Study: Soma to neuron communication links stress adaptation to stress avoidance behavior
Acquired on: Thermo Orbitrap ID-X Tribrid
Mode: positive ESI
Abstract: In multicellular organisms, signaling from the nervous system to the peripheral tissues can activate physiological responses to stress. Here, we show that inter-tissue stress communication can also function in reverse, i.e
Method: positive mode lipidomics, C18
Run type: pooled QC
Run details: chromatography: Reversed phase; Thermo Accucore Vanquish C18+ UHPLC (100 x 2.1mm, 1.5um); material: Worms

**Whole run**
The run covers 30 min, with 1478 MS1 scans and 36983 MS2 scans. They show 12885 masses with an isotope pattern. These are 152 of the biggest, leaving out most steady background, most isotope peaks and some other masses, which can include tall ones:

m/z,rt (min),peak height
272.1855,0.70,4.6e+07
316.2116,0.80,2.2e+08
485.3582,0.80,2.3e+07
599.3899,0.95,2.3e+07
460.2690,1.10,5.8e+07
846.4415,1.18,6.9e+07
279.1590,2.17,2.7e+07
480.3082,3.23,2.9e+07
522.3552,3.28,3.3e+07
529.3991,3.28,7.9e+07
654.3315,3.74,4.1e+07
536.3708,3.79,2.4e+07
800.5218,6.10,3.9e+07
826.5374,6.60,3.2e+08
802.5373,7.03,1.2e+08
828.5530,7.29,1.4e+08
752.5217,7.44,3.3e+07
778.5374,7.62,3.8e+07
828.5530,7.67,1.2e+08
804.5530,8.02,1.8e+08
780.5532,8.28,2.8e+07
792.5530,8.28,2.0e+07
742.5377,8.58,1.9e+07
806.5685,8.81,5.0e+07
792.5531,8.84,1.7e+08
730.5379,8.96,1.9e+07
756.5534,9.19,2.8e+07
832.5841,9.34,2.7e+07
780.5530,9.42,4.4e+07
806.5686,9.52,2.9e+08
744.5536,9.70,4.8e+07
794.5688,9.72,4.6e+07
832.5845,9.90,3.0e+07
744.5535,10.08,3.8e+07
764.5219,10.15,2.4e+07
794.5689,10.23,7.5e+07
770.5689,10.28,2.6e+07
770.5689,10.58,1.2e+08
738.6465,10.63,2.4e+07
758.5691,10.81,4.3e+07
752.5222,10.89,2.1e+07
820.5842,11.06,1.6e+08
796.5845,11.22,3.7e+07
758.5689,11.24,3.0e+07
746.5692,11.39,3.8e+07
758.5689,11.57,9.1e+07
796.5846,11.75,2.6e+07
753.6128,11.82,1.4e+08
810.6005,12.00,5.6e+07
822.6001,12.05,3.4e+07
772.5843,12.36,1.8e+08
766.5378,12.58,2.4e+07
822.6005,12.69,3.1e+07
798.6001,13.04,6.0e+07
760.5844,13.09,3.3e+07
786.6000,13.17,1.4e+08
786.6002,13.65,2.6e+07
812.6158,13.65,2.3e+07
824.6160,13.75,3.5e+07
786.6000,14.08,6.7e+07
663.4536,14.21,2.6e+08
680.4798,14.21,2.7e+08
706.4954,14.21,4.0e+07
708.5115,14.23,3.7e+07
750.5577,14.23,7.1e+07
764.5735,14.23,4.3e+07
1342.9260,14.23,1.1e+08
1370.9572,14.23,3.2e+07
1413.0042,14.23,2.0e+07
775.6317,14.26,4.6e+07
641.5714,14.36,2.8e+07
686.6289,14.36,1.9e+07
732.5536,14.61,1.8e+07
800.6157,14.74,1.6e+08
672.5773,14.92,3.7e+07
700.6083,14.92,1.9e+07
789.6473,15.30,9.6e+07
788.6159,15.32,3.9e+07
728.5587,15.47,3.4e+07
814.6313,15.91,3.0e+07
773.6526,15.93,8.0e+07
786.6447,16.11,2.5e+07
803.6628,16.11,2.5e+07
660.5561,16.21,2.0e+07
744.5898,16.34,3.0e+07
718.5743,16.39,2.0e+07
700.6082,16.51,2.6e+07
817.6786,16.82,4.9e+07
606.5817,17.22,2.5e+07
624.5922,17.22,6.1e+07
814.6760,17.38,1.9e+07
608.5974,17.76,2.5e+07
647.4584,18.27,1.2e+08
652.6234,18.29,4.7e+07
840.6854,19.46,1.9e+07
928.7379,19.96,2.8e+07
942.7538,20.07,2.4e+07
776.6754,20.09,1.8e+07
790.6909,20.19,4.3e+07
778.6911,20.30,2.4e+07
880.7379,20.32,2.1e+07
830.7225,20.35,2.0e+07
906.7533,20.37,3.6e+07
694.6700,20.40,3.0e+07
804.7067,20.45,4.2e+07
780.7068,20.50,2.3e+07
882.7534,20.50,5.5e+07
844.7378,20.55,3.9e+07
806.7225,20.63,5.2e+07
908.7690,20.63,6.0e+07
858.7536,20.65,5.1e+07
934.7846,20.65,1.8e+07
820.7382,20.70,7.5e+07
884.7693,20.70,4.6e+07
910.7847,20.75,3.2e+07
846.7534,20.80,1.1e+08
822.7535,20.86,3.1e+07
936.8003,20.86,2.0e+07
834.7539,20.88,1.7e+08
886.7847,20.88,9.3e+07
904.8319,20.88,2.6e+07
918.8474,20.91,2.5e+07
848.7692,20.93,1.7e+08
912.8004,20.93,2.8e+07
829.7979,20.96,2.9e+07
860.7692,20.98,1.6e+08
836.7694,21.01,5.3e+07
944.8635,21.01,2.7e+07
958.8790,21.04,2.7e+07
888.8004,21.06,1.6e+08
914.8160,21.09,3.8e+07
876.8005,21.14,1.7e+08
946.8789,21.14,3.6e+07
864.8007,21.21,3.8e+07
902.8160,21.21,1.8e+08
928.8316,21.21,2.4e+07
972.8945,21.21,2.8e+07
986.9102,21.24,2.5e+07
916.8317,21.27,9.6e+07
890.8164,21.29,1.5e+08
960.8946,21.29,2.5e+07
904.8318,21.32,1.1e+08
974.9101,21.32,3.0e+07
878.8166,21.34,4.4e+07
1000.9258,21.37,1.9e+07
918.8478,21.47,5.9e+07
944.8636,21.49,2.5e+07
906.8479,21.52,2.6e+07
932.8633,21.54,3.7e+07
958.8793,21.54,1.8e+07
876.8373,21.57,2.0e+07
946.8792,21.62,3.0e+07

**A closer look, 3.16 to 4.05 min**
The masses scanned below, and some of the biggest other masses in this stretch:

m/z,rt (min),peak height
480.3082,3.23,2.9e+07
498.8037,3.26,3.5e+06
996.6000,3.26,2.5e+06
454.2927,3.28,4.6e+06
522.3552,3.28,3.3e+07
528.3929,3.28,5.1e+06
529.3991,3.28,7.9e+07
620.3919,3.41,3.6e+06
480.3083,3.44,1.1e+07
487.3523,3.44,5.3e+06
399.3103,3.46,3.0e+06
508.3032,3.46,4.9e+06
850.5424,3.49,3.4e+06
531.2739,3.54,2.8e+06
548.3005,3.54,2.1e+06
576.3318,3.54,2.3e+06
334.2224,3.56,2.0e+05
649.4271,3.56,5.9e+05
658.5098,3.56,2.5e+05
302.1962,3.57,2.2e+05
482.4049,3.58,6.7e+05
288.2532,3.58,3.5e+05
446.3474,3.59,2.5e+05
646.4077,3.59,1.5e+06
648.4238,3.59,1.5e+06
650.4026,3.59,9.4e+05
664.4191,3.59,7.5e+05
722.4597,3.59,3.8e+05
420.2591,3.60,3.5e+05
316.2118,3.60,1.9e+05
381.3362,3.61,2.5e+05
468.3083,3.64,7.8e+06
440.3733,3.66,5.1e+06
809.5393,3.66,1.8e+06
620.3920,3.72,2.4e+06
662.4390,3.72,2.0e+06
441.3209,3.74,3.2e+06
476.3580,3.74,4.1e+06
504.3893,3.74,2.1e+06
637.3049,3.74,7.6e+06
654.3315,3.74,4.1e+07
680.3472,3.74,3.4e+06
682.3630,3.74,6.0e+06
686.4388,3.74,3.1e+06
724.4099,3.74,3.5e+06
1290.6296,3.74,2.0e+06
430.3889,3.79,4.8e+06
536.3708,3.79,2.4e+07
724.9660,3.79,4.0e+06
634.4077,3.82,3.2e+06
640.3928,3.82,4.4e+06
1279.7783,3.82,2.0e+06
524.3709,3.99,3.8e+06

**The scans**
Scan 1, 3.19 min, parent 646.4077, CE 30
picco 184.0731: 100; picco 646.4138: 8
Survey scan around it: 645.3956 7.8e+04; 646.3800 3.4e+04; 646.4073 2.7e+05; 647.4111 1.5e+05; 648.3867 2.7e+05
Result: Ion formula probably C33H61NO9P+.

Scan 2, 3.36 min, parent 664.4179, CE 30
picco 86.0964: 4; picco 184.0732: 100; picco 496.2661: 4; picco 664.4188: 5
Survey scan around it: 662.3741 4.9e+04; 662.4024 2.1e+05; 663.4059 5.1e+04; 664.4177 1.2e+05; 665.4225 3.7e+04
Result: Ion formula probably C33H63NO10P+. This ion alone may not settle the call.

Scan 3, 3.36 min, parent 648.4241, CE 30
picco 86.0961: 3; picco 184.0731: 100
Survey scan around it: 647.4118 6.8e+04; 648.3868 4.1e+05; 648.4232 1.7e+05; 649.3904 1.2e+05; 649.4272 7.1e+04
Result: Ion formula probably C33H63NO9P+. The spectrum may be mixed.

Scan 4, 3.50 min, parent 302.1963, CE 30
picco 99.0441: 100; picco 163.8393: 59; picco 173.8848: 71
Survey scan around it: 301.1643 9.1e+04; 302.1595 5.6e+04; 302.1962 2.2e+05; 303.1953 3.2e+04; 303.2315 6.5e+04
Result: The ion is C15H28NO5+. A better scan would help confirm this. Some main peaks are unassigned, so the spectrum may be mixed.

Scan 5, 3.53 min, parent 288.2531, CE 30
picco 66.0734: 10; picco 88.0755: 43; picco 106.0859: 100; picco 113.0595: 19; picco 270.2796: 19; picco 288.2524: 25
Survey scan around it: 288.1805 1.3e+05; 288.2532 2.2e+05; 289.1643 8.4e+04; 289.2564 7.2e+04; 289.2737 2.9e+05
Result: Peaks explained: 113.0595 C6H9O2+, 106.0859 C4H12NO2+, 88.0755 C4H10NO+. [M+H]+ of C16H33NO3; a weak lead is Lauryl diethanolamide, CCCCCCCCCCCC(=O)N(CCO)CCO or something close to it. The spectrum may be mixed.
Chance of each structure for C16H33NO3 [M+H]+:
- 0.32 Lauryl diethanolamide, CCCCCCCCCCCC(=O)N(CCO)CCO
- 0.68 none of these

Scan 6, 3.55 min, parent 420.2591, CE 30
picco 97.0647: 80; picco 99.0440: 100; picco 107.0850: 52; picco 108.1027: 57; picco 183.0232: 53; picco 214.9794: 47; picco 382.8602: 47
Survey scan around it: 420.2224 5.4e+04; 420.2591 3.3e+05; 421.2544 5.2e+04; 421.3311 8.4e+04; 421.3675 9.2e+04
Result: Ion formula probably C20H38NO8+. A better scan would help confirm this.

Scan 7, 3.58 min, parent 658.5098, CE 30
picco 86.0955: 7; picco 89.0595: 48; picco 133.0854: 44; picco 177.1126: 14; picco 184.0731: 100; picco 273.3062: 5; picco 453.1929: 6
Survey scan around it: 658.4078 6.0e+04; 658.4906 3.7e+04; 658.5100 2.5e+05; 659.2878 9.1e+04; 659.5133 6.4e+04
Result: By mass alone: 133.0854 C6H13O3+, 89.0595 C4H9O2+. Often a marker: 133.0854 (polyethylene glycol unit), 89.0595 (polyethylene glycol unit); isomers are possible.

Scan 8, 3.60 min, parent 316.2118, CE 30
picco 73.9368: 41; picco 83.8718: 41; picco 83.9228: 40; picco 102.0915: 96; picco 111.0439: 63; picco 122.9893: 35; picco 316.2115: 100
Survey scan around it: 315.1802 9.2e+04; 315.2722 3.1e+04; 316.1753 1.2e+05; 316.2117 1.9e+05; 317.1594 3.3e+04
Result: Ion formula probably C16H30NO5+. A better scan would help confirm this.

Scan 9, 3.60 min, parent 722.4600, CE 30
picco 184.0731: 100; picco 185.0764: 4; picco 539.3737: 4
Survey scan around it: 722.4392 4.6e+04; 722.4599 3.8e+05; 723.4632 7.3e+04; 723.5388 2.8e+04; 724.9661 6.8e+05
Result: A weak lead: PC 28:2;O3, C36H68NO11P, [M+H]+.

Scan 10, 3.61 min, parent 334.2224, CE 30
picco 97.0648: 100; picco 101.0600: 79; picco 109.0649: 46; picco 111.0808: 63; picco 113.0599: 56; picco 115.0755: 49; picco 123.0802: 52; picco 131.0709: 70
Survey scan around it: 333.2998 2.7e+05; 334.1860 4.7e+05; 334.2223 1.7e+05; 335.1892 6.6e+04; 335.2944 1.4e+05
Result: Peaks explained: 131.0709 C6H11O3+, 101.0600 C5H9O2+, 97.0648 C6H9O+. Ion C16H32NO6+, likely [M+NH4]+ of C16H28O6; structure open. The spectrum may be mixed.

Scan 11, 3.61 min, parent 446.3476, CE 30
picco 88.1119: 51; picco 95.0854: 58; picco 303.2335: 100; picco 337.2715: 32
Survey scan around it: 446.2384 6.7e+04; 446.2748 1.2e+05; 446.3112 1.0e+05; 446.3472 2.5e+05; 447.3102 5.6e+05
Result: Ion formula probably C24H48NO6+. This ion alone may not settle the call. The spectrum may be mixed.

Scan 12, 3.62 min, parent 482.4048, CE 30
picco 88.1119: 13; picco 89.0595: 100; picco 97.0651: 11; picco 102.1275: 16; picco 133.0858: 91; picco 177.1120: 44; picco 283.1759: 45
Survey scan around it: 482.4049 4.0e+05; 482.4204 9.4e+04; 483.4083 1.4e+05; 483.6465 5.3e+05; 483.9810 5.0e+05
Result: Ion C25H56NO7+, likely [M+NH4]+ of C25H52O7; structure open. Likely class: Organooxygen compounds.
Chance of each structure for C25H52O7 [M+NH4]+:
- 0.28 CCCCCCCCCCCCCOCCOCCOCCOCCOCCOCCO
- 0.06 CCCCCCCCCCCC(C)OCCOCCOCCOCCOCCOCCO (in silico)
- 0.66 none of these

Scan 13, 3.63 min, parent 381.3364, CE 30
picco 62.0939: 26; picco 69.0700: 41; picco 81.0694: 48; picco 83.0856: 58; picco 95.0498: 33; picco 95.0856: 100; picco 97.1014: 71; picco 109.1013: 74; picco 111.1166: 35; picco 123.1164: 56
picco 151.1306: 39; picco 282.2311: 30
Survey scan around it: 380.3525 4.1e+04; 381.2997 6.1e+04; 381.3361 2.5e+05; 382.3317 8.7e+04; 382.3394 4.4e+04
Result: Fragments: 123.1164 C9H15+, 109.1013 C8H13+, 97.1014 C7H13+, 95.0856 C7H11+, 83.0856 C6H11+, 81.0694 C6H9+. The ion is C24H45O3+.

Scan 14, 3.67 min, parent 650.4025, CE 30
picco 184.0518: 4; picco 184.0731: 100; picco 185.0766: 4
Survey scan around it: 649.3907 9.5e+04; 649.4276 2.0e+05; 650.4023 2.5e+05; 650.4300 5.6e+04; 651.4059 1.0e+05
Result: The ion is C32H61NO10P+. Likely class: Glycerophospholipids.

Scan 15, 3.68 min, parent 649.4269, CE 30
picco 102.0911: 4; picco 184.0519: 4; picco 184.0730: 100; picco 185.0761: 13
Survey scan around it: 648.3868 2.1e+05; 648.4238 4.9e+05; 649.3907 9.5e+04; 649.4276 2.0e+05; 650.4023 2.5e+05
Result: Ion formula probably C33H63NO9P+.

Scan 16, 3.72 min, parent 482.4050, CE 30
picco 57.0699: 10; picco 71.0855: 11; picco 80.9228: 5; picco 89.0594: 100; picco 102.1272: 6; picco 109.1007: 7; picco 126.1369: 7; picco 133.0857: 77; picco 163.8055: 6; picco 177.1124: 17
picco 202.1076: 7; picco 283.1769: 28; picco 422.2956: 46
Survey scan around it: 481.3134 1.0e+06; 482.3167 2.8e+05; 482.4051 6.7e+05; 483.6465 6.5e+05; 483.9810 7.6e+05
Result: Assigned product ions: 71.0855 C5H11+, 57.0699 C4H9+. Ion C25H56NO7+, likely [M+NH4]+ of C25H52O7; structure open.
Chance of each structure for C25H52O7 [M+NH4]+:
- 0.28 CCCCCCCCCCCCCOCCOCCOCCOCCOCCOCCO
- 0.06 CCCCCCCCCCCC(C)OCCOCCOCCOCCOCCOCCO (in silico)
- 0.66 none of these

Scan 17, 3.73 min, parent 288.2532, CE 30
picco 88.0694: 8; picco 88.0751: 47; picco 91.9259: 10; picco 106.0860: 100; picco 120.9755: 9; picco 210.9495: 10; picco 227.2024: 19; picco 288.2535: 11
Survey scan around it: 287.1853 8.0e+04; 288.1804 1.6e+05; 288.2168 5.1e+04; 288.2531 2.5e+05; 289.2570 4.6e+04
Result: Assigned ions: 106.0860 C4H12NO2+, 88.0751 C4H10NO+. Lauryl diethanolamide, CCCCCCCCCCCC(=O)N(CCO)CCO or a close isomer (C16H33NO3, [M+H]+). Likely class: Fatty Acyls.
Chance of each structure for C16H33NO3 [M+H]+:
- 0.16 Lauryl diethanolamide, CCCCCCCCCCCC(=O)N(CCO)CCO
- 0.84 none of these

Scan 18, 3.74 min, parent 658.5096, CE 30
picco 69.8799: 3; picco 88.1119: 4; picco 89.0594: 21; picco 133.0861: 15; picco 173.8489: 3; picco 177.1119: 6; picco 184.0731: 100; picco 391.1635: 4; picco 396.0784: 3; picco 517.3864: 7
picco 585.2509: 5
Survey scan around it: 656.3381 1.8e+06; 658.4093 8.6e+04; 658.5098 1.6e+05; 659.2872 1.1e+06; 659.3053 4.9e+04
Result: By mass alone: 133.0861 C6H13O3+, 89.0594 C4H9O2+. Often a marker: 133.0861 (polyethylene glycol unit), 89.0594 (polyethylene glycol unit); isomers are possible. The spectrum may be mixed.

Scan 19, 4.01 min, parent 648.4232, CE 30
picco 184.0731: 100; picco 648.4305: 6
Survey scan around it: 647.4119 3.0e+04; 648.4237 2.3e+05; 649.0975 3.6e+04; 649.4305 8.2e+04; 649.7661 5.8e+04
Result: Ion formula probably C33H63NO9P+. A better scan would help confirm this.

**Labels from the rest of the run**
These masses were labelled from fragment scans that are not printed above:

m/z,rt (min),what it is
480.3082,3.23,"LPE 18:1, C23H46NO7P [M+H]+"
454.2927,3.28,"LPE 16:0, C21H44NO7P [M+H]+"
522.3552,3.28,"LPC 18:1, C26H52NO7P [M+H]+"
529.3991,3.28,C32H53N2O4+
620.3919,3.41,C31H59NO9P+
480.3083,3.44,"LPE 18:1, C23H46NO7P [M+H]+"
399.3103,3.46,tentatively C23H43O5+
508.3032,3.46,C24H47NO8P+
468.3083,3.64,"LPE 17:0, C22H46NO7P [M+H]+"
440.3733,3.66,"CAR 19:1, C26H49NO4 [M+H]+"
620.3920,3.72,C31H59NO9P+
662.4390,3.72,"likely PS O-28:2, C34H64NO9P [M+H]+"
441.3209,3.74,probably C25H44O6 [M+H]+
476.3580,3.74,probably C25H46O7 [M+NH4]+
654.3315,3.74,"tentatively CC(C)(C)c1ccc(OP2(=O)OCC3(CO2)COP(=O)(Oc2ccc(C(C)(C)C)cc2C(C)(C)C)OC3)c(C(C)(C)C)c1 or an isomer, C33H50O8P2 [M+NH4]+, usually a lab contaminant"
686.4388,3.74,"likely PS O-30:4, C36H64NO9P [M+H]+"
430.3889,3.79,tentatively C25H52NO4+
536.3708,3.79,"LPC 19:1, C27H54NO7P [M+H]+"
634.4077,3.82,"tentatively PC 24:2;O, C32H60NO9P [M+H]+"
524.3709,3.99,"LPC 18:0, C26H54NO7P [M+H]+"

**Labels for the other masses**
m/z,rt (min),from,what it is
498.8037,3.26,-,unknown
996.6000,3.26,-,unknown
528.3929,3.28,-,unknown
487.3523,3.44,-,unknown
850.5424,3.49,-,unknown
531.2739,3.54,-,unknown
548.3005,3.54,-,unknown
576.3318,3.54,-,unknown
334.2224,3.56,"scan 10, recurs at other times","probably C16H28O6 [M+NH4]+ (the spectrum may be mixed) (perhaps background, or a peak's tail)"
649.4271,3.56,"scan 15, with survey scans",probably an isotope peak of 648.4238
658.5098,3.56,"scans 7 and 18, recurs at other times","unknown (perhaps background, or a peak's tail)"
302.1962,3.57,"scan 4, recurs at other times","probably C15H28NO5+ (the spectrum may be mixed) (perhaps background, or a peak's tail)"
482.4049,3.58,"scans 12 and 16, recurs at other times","probably C25H52O7 [M+NH4]+ (perhaps background, or a peak's tail)"
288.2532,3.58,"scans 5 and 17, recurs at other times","Lauryl diethanolamide or an isomer, C16H33NO3 [M+H]+, usually a lab contaminant (perhaps background, or a peak's tail)"
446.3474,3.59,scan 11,tentatively C24H48NO6+ (the spectrum may be mixed)
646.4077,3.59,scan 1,tentatively C33H61NO9P+
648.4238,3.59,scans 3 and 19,tentatively C33H63NO9P+ (the spectrum may be mixed)
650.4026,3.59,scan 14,C32H61NO10P+
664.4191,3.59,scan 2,tentatively C33H63NO10P+
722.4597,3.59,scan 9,"tentatively PC 28:2;O3, C36H68NO11P [M+H]+"
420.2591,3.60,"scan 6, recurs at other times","tentatively C20H38NO8+ (perhaps background, or a peak's tail)"
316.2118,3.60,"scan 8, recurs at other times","tentatively C16H30NO5+ (perhaps background, or a peak's tail)"
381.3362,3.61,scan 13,C24H45O3+
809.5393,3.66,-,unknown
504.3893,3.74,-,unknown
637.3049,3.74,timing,"probably [M+H]+ of the molecule that gives 654.3315 (C33H50O8P2), usually a lab contaminant"
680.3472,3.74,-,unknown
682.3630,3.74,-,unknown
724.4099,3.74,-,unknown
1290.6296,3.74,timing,"probably [2M+NH4]+ of the molecule that gives 654.3315 (C33H50O8P2), usually a lab contaminant"
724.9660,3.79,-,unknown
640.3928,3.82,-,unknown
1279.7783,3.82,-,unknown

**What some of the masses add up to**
- At 3.74 min, 3 masses probably come from one molecule, tentatively CC(C)(C)c1ccc(OP2(=O)OCC3(CO2)COP(=O)(Oc2ccc(C(C)(C)C)cc2C(C)(C)C)OC3)c(C(C)(C)C)c1 or an isomer (C33H50O8P2), usually a lab contaminant: 654.3315 [M+NH4]+, 637.3049 [M+H]+ and 1290.6296 [2M+NH4]+.